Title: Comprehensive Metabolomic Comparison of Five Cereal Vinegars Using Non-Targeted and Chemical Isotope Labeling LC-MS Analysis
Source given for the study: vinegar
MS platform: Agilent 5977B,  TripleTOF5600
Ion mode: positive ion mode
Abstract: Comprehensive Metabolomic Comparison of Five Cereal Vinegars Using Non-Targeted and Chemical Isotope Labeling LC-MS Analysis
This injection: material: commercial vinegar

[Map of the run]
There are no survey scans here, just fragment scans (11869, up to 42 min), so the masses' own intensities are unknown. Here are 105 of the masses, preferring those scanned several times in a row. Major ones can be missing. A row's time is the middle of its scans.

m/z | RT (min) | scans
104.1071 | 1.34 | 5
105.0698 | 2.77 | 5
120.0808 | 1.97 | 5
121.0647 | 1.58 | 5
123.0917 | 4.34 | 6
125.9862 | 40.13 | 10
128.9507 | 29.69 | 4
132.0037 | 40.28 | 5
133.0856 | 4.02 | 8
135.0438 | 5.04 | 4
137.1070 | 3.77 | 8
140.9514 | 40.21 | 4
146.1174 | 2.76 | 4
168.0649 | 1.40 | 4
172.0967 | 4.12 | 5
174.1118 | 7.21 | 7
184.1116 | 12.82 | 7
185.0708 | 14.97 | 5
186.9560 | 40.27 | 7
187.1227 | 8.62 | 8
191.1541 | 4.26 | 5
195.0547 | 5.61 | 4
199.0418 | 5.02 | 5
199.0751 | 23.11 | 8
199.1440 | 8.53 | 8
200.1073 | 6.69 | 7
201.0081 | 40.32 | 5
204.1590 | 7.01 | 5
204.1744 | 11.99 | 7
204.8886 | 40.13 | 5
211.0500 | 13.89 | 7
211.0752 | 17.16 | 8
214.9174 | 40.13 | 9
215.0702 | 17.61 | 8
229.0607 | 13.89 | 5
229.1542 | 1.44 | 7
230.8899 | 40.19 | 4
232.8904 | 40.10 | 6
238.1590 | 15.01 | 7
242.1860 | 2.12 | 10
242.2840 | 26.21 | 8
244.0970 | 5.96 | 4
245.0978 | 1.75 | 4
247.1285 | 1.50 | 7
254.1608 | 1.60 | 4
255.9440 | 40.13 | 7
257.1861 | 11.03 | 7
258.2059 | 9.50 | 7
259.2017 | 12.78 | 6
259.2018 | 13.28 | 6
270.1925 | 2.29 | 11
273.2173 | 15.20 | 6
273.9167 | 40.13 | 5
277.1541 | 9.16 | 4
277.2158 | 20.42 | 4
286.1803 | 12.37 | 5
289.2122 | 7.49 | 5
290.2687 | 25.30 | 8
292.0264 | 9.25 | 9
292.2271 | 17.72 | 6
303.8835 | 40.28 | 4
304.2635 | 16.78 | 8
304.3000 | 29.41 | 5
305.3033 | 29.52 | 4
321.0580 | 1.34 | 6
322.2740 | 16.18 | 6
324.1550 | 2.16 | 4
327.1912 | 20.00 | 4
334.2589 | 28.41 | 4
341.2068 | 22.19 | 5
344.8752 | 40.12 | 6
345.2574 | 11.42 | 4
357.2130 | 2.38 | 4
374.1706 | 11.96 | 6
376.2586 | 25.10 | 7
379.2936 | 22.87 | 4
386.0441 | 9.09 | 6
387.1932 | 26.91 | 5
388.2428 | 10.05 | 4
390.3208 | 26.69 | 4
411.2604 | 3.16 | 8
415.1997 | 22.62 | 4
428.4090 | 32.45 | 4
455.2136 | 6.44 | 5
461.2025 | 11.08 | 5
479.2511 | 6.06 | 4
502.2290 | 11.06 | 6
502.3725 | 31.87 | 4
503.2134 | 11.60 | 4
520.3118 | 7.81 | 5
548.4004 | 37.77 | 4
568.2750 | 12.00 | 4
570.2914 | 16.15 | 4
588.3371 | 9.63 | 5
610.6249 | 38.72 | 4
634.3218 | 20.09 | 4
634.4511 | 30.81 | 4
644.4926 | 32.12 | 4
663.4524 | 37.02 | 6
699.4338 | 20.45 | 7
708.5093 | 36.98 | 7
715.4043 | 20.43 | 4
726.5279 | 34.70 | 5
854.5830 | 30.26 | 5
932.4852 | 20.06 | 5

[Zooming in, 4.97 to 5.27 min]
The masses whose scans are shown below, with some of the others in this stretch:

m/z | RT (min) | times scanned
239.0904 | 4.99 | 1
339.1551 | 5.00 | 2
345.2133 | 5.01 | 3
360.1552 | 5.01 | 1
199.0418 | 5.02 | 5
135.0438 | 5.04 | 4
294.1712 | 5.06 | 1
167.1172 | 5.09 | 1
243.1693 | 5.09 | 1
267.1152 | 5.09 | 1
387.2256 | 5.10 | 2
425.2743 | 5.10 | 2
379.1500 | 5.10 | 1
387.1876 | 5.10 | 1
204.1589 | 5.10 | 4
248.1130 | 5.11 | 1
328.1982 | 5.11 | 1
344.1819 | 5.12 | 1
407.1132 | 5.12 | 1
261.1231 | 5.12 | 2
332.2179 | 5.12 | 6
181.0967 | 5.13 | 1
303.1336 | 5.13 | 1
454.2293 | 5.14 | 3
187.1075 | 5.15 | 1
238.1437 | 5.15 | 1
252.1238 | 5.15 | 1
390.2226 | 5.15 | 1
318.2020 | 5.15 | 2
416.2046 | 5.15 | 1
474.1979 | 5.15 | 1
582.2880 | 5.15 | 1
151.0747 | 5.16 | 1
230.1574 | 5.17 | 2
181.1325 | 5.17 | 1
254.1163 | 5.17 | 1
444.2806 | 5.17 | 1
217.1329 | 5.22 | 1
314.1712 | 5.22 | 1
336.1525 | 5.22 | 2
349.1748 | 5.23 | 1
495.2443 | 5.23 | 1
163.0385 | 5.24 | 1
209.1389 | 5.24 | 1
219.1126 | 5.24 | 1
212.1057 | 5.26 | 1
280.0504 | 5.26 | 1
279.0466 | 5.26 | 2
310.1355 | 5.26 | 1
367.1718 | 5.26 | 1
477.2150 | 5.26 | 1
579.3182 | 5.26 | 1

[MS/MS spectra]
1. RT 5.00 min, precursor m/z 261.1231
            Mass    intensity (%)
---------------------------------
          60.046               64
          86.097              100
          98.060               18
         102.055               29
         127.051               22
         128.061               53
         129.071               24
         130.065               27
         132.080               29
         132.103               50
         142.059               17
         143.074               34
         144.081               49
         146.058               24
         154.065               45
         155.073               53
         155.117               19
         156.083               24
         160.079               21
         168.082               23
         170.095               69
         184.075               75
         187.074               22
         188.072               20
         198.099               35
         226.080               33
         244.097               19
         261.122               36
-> Formula C14H16N2O3 ([M+H]+), rings plus double bonds: 8. No structure assigned.
Annotated peaks:
  86.097 = C5H12N+ loss of C9H5NO3
  98.060 = C5H8NO+ loss of C9H9NO2
  102.055 = C4H8NO2+ loss of C10H9NO
  127.051 = C5H7N2O2+ loss of C9H10O
  129.071 = C10H9+ loss of C4H8N2O3
  130.065 = C9H8N+ loss of C5H9NO3
  132.080 = C9H10N+ loss of C5H7NO3
  144.081 = C10H10N+ loss of C4H7NO3
  154.065 = C11H8N+ loss of C3H9NO3
  168.082 = C12H10N+ loss of C2H7NO3
  170.095 = C12H12N+ loss of C2H5NO3
  184.075 = C12H10NO+ loss of C2H7NO2
  187.074 = C12H11O2+ loss of C2H6N2O
  188.072 = C11H10NO2+ loss of C3H7NO
  244.097 = C14H14NO3+ loss of NH3
  261.122 = precursor

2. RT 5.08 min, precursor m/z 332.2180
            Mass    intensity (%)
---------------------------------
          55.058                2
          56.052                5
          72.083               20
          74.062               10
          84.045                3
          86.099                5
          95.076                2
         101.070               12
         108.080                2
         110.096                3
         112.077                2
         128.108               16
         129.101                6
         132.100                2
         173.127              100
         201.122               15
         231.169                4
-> The ion is C15H30N3O5+. A better scan would help confirm this. Some main peaks are unassigned, so the spectrum may be mixed.

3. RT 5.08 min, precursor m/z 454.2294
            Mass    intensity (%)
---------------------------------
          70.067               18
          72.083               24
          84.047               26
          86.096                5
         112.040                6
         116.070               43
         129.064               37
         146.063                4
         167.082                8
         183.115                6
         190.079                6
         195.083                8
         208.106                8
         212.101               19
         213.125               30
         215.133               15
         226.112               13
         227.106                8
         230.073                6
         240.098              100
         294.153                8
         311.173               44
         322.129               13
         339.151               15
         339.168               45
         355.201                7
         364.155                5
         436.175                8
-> C20H32N5O7+; most likely C20H31N5O7 as [M+H]+. No structure assigned.
Annotated peaks:
  86.096 = C5H12N+
  112.040 = C5H6NO2+
  116.070 = C5H10NO2+
  167.082 = C8H11N2O2+
  227.106 = C15H15O2+
  240.098 = C10H14N3O4+
  339.168 = C15H23N4O5+ loss of C5H9NO2
Candidates for C20H31N5O7 [M+H]+, with the chance of each:
  CC(C)C(NC(=O)C(CCC(N)=O)NC(=O)C1CCC(=O)N1)C(=O)N1CCCC1C(=O)O (in silico) (17%)
  something else (83%)

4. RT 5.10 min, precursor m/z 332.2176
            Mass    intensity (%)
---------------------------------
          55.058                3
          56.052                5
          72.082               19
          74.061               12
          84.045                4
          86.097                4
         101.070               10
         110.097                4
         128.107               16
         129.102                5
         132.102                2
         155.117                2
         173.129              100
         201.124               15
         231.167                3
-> C15H30N3O5+; most likely C15H29N3O5 as [M+H]+. No structure assigned.
Annotated peaks:
  74.061 = C3H8NO+
  86.097 = C5H12N+
  101.070 = C4H9N2O+
  110.097 = C7H12N+
  128.107 = C7H14NO+
  129.102 = C6H13N2O+
  173.129 = C8H17N2O2+ loss of C7H13NO3
  201.124 = C9H17N2O3+ loss of C6H13NO2
Candidates for C15H29N3O5 [M+H]+, with the chance of each:
  Thr-Val-Leu, CC(C)CC(NC(=O)C(NC(=O)C(N)C(C)O)C(C)C)C(=O)O (21%)
  Thr-Val-Ile, CCC(C)C(NC(=O)C(NC(=O)C(N)C(C)O)C(C)C)C(=O)O (9%)
  something else (70%)

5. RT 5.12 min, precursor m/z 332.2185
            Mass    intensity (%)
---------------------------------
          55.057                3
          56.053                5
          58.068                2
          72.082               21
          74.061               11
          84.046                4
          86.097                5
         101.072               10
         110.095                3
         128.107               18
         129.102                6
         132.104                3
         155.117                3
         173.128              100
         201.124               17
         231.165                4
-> C15H30N3O5+; most likely C15H29N3O5 as [M+H]+. No structure assigned.
Annotated peaks:
  72.082 = C4H10N+
  86.097 = C5H12N+
  101.072 = C4H9N2O+
  128.107 = C7H14NO+
  129.102 = C6H13N2O+
  173.128 = C8H17N2O2+ loss of C7H13NO3
  201.124 = C9H17N2O3+ loss of C6H13NO2
Candidates for C15H29N3O5 [M+H]+, with the chance of each:
  Thr-Val-Leu, CC(C)CC(NC(=O)C(NC(=O)C(N)C(C)O)C(C)C)C(=O)O (21%)
  Thr-Val-Ile, CCC(C)C(NC(=O)C(NC(=O)C(N)C(C)O)C(C)C)C(=O)O (9%)
  something else (70%)

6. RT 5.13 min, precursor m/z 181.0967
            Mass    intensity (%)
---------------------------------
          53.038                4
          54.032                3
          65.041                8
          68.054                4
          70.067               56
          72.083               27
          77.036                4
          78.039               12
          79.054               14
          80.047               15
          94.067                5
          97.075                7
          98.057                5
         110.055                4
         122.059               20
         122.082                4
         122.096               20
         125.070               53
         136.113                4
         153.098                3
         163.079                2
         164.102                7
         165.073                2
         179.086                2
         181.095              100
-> Fragments with one fitting formula: 79.054 C6H7+.

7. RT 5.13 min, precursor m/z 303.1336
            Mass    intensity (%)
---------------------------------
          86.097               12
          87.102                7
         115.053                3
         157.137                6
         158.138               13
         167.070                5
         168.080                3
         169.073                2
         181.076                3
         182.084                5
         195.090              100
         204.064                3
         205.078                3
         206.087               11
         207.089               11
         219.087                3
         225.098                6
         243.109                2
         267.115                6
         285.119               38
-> [M+H]+ of C16H18N2O4; best candidate, uncertain: Aspergillspin B, OCC(O)C(O)CC(O)c1nccc2c1[nH]c1ccccc12.
Annotated peaks:
  86.097 = C5H12N+
  167.070 = C9H11O3+ loss of C7H8N2O
Candidates for C16H18N2O4 [M+H]+, with the chance of each:
  Aspergillspin B, OCC(O)C(O)CC(O)c1nccc2c1[nH]c1ccccc12 (65%)
  something else (35%)

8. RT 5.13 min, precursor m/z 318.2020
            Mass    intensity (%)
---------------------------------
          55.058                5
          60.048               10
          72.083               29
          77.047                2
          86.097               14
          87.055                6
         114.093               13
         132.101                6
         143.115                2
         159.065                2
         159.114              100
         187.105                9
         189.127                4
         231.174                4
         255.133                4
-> Fragments with one fitting formula: 87.055 C3H7N2O+, 86.097 C5H12N+.

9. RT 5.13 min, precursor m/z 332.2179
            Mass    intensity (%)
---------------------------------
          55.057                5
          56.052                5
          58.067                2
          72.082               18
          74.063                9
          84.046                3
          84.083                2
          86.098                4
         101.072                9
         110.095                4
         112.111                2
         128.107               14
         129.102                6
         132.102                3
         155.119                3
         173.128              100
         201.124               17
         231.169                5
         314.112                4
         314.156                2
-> C15H30N3O5+; most likely C15H29N3O5 as [M+H]+. No structure assigned.
Annotated peaks:
  72.082 = C4H10N+
  86.098 = C5H12N+
  101.072 = C4H9N2O+
  128.107 = C7H14NO+
  129.102 = C6H13N2O+
  173.128 = C8H17N2O2+ loss of C7H13NO3
  201.124 = C9H17N2O3+ loss of C6H13NO2
  231.169 = C11H23N2O3+ loss of C4H7NO2
Candidates for C15H29N3O5 [M+H]+, with the chance of each:
  Thr-Val-Leu, CC(C)CC(NC(=O)C(NC(=O)C(N)C(C)O)C(C)C)C(=O)O (21%)
  Thr-Val-Ile, CCC(C)C(NC(=O)C(NC(=O)C(N)C(C)O)C(C)C)C(=O)O (9%)
  something else (70%)

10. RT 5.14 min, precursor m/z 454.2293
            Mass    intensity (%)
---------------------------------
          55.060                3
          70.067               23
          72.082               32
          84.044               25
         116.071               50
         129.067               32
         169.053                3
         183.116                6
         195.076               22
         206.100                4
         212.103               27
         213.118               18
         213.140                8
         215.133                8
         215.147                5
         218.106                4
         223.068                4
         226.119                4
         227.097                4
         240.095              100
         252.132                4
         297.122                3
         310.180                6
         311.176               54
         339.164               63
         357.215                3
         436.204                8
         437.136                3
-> C20H32N5O7+; most likely C20H31N5O7 as [M+H]+. No structure assigned.
Annotated peaks:
  72.082 = C4H10N+
  84.044 = C4H6NO+
  116.071 = C5H10NO2+
  129.067 = C5H9N2O2+
  183.116 = C14H15+
  195.076 = C9H11N2O3+
  212.103 = C9H14N3O3+
  213.118 = C5H17N4O5+
  213.140 = C14H17N2+
  240.095 = C5H14N5O6+
  311.176 = C19H23N2O2+
  339.164 = C15H23N4O5+ loss of C5H9NO2
Candidates for C20H31N5O7 [M+H]+, with the chance of each:
  CC(C)C(NC(=O)C(CCC(N)=O)NC(=O)C1CCC(=O)N1)C(=O)N1CCCC1C(=O)O (in silico) (17%)
  something else (83%)

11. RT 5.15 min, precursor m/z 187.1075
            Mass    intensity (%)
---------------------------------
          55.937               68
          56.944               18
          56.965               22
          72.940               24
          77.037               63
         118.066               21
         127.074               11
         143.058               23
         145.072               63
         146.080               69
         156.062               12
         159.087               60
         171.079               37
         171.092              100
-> Best ion formula, uncertain: C8H15N2O3+. Possibly formed in the source. Some main peaks are unassigned, so the spectrum may be mixed.

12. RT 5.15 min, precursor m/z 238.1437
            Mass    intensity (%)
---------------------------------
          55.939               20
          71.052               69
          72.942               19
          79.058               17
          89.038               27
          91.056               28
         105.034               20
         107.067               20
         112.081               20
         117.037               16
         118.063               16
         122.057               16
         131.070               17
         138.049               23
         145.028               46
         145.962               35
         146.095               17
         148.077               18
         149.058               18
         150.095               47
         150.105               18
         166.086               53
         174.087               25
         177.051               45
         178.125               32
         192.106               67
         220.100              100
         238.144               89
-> Best ion formula, uncertain: C13H20NO3+. Some main peaks are unassigned, so the spectrum may be mixed.

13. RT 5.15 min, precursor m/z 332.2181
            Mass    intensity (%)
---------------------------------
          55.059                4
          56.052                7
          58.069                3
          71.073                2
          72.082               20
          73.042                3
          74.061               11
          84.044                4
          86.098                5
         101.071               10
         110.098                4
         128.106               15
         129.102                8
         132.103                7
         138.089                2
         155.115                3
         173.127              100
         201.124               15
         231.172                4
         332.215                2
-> C15H30N3O5+; most likely C15H29N3O5 as [M+H]+. No structure assigned.
Annotated peaks:
  72.082 = C4H10N+
  101.071 = C4H9N2O+
  128.106 = C7H14NO+
  129.102 = C6H13N2O+
  132.103 = C6H14NO2+
  173.127 = C8H17N2O2+ loss of C7H13NO3
  201.124 = C9H17N2O3+ loss of C6H13NO2
  332.215 = precursor
Candidates for C15H29N3O5 [M+H]+, with the chance of each:
  Thr-Val-Leu, CC(C)CC(NC(=O)C(NC(=O)C(N)C(C)O)C(C)C)C(=O)O (21%)
  Thr-Val-Ile, CCC(C)C(NC(=O)C(NC(=O)C(N)C(C)O)C(C)C)C(=O)O (9%)
  something else (70%)

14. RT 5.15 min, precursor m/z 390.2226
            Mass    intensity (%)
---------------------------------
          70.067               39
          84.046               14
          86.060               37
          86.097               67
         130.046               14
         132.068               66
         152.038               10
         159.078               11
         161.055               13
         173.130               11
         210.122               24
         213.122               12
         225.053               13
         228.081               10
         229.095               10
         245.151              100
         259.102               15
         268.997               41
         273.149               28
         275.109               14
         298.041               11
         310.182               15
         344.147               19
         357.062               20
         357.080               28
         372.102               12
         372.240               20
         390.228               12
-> Tentative formulas, best first: C17H32N3O7+ 0.30. Fragments with one fitting formula: 86.097 C5H12N+, 86.060 C4H8NO+. Possible markers: 86.097 (leucine or isoleucine immonium).

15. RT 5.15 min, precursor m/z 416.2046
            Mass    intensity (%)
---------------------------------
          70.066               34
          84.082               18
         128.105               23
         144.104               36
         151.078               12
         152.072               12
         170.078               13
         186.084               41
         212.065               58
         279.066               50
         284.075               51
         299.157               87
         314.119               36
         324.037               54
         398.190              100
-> Fragments with one fitting formula: 84.082 C5H10N+, 70.066 C4H8N+. Possible markers: 84.082 (lysine or pipecolate immonium), 70.066 (proline immonium).

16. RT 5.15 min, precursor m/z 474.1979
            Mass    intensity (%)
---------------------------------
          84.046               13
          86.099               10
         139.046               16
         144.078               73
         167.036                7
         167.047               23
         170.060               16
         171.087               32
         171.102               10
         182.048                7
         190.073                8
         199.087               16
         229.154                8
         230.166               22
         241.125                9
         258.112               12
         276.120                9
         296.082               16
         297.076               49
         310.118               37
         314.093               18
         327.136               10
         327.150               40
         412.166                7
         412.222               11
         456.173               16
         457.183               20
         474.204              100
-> Fragments with one fitting formula: 84.046 C4H6NO+. Possible markers: 84.046 (glutamate or glutamine fragment).

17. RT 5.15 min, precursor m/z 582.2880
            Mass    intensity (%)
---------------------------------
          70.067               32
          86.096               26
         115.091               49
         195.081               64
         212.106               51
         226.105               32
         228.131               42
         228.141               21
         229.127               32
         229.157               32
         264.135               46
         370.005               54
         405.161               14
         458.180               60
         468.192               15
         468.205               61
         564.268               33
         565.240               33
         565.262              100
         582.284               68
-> Losses from the precursor: NH3 to 565.262. Fragments with one fitting formula: 86.096 C5H12N+. Possible markers: 86.096 (leucine or isoleucine immonium).

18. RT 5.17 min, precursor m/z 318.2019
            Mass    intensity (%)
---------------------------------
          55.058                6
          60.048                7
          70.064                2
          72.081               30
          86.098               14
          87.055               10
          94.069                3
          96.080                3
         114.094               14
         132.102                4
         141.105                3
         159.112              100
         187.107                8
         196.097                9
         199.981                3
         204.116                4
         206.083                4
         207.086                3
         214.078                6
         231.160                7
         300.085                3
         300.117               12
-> C14H28N3O5+; most likely C14H27N3O5 as [M+H]+. No structure assigned.
Annotated peaks:
  72.081 = C4H10N+
  86.098 = C5H12N+
  87.055 = C3H7N2O+
  159.112 = C7H15N2O2+ loss of C7H13NO3
  187.107 = C8H15N2O3+ loss of C6H13NO2
  231.160 = C12H23O4+ loss of C2H5N3O
Candidates for C14H27N3O5 [M+H]+, with the chance of each:
  Ser-Val-Leu, CC(C)CC(NC(=O)C(NC(=O)C(N)CO)C(C)C)C(=O)O (7%)
  Ser-Val-Ile, CCC(C)C(NC(=O)C(NC(=O)C(N)CO)C(C)C)C(=O)O (7%)
  something else (86%)

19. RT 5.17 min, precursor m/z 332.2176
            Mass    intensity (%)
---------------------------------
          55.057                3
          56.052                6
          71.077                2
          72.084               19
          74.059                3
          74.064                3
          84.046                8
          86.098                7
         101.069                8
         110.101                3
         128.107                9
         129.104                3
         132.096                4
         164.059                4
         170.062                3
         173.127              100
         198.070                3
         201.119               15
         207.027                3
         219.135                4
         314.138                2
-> The ion is C15H30N3O5+. A better scan would help confirm this.

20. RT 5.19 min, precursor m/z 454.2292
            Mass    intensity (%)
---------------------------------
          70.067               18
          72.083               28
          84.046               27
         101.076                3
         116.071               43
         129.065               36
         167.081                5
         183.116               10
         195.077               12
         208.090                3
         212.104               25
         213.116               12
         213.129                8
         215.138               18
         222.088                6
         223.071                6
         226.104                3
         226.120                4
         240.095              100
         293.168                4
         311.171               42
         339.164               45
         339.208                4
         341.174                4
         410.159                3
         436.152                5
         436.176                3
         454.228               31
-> C20H32N5O7+; most likely C20H31N5O7 as [M+H]+. No structure assigned.
Annotated peaks:
  116.071 = C5H10NO2+
  167.081 = C8H11N2O2+
  183.116 = C14H15+
  195.077 = C9H11N2O3+
  212.104 = C9H14N3O3+
  213.129 = C15H17O+
  222.088 = C10H12N3O3+
  223.071 = C10H11N2O4+
  311.171 = C14H23N4O4+ loss of C6H9NO3
  339.164 = C15H23N4O5+ loss of C5H9NO2
  454.228 = precursor
Candidates for C20H31N5O7 [M+H]+, with the chance of each:
  CC(C)C(NC(=O)C(CCC(N)=O)NC(=O)C1CCC(=O)N1)C(=O)N1CCCC1C(=O)O (in silico) (17%)
  something else (83%)

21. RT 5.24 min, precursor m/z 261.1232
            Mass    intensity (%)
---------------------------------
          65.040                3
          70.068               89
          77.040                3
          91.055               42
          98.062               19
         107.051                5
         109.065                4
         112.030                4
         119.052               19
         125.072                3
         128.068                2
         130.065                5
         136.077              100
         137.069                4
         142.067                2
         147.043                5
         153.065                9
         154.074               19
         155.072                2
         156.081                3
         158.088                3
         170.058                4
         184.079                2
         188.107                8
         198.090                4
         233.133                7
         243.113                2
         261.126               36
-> C14H17N2O3+; most likely C14H16N2O3 as [M+H]+. No structure assigned. Likely class: Carboxylic acids and derivatives.
Annotated peaks:
  91.055 = C7H7+ loss of C7H10N2O3
  130.065 = C9H8N+ loss of C5H9NO3
  136.077 = C8H10NO+ loss of C6H7NO2
  147.043 = C9H7O2+ loss of C5H10N2O
  153.065 = C7H9N2O2+ loss of C7H8O
  188.107 = C12H14NO+ loss of C2H3NO2
  261.126 = precursor
Candidates for C14H16N2O3 [M+H]+, with the chance of each:
  cyclo(tyrosyl-prolyl), O=C1NC(Cc2ccc(O)cc2)C(=O)N2CCCC12 (12%)
  O=C1NC(Cc2cccc(O)c2)C(=O)N2CCCC12 (in silico) (5%)
  something else (83%)

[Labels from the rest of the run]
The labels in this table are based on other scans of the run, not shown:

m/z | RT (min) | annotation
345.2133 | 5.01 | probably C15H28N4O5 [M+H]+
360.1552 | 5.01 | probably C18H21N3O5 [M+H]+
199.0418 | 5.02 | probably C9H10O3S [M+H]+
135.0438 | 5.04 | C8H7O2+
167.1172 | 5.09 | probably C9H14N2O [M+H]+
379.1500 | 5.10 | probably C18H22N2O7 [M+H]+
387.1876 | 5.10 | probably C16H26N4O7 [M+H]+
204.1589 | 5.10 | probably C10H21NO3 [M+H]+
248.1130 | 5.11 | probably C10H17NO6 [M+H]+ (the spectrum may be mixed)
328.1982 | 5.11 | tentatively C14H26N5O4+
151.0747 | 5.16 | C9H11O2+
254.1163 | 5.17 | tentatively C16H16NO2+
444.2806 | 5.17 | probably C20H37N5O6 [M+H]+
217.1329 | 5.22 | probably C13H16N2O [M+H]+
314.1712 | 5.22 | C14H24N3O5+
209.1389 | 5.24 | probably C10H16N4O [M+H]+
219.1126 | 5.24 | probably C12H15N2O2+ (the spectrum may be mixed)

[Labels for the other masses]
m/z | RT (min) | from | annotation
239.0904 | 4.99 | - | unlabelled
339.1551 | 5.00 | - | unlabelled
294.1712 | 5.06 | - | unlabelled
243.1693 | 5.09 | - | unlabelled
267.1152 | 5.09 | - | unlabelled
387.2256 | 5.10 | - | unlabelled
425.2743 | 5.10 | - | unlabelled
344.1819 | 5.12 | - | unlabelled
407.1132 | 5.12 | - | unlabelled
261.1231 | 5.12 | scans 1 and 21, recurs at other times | probably C14H16N2O3 [M+H]+ (perhaps background, or a peak's tail)
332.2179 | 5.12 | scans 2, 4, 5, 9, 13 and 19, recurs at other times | probably C15H29N3O5 [M+H]+ (perhaps background, or a peak's tail)
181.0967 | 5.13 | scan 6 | unlabelled
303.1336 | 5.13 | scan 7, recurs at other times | tentatively Aspergillspin B, C16H18N2O4 [M+H]+ (perhaps background, or a peak's tail)
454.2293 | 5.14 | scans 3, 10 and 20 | probably C20H31N5O7 [M+H]+
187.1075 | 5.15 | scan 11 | tentatively C8H15N2O3+ (the spectrum may be mixed)
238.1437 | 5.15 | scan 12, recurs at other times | tentatively C13H20NO3+ (the spectrum may be mixed) (perhaps background, or a peak's tail)
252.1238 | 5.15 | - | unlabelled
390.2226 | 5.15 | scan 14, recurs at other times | unlabelled (perhaps background, or a peak's tail)
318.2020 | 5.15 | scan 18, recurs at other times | probably C14H27N3O5 [M+H]+ (perhaps background, or a peak's tail)
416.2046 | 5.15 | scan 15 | unlabelled
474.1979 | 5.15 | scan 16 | unlabelled
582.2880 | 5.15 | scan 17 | unlabelled
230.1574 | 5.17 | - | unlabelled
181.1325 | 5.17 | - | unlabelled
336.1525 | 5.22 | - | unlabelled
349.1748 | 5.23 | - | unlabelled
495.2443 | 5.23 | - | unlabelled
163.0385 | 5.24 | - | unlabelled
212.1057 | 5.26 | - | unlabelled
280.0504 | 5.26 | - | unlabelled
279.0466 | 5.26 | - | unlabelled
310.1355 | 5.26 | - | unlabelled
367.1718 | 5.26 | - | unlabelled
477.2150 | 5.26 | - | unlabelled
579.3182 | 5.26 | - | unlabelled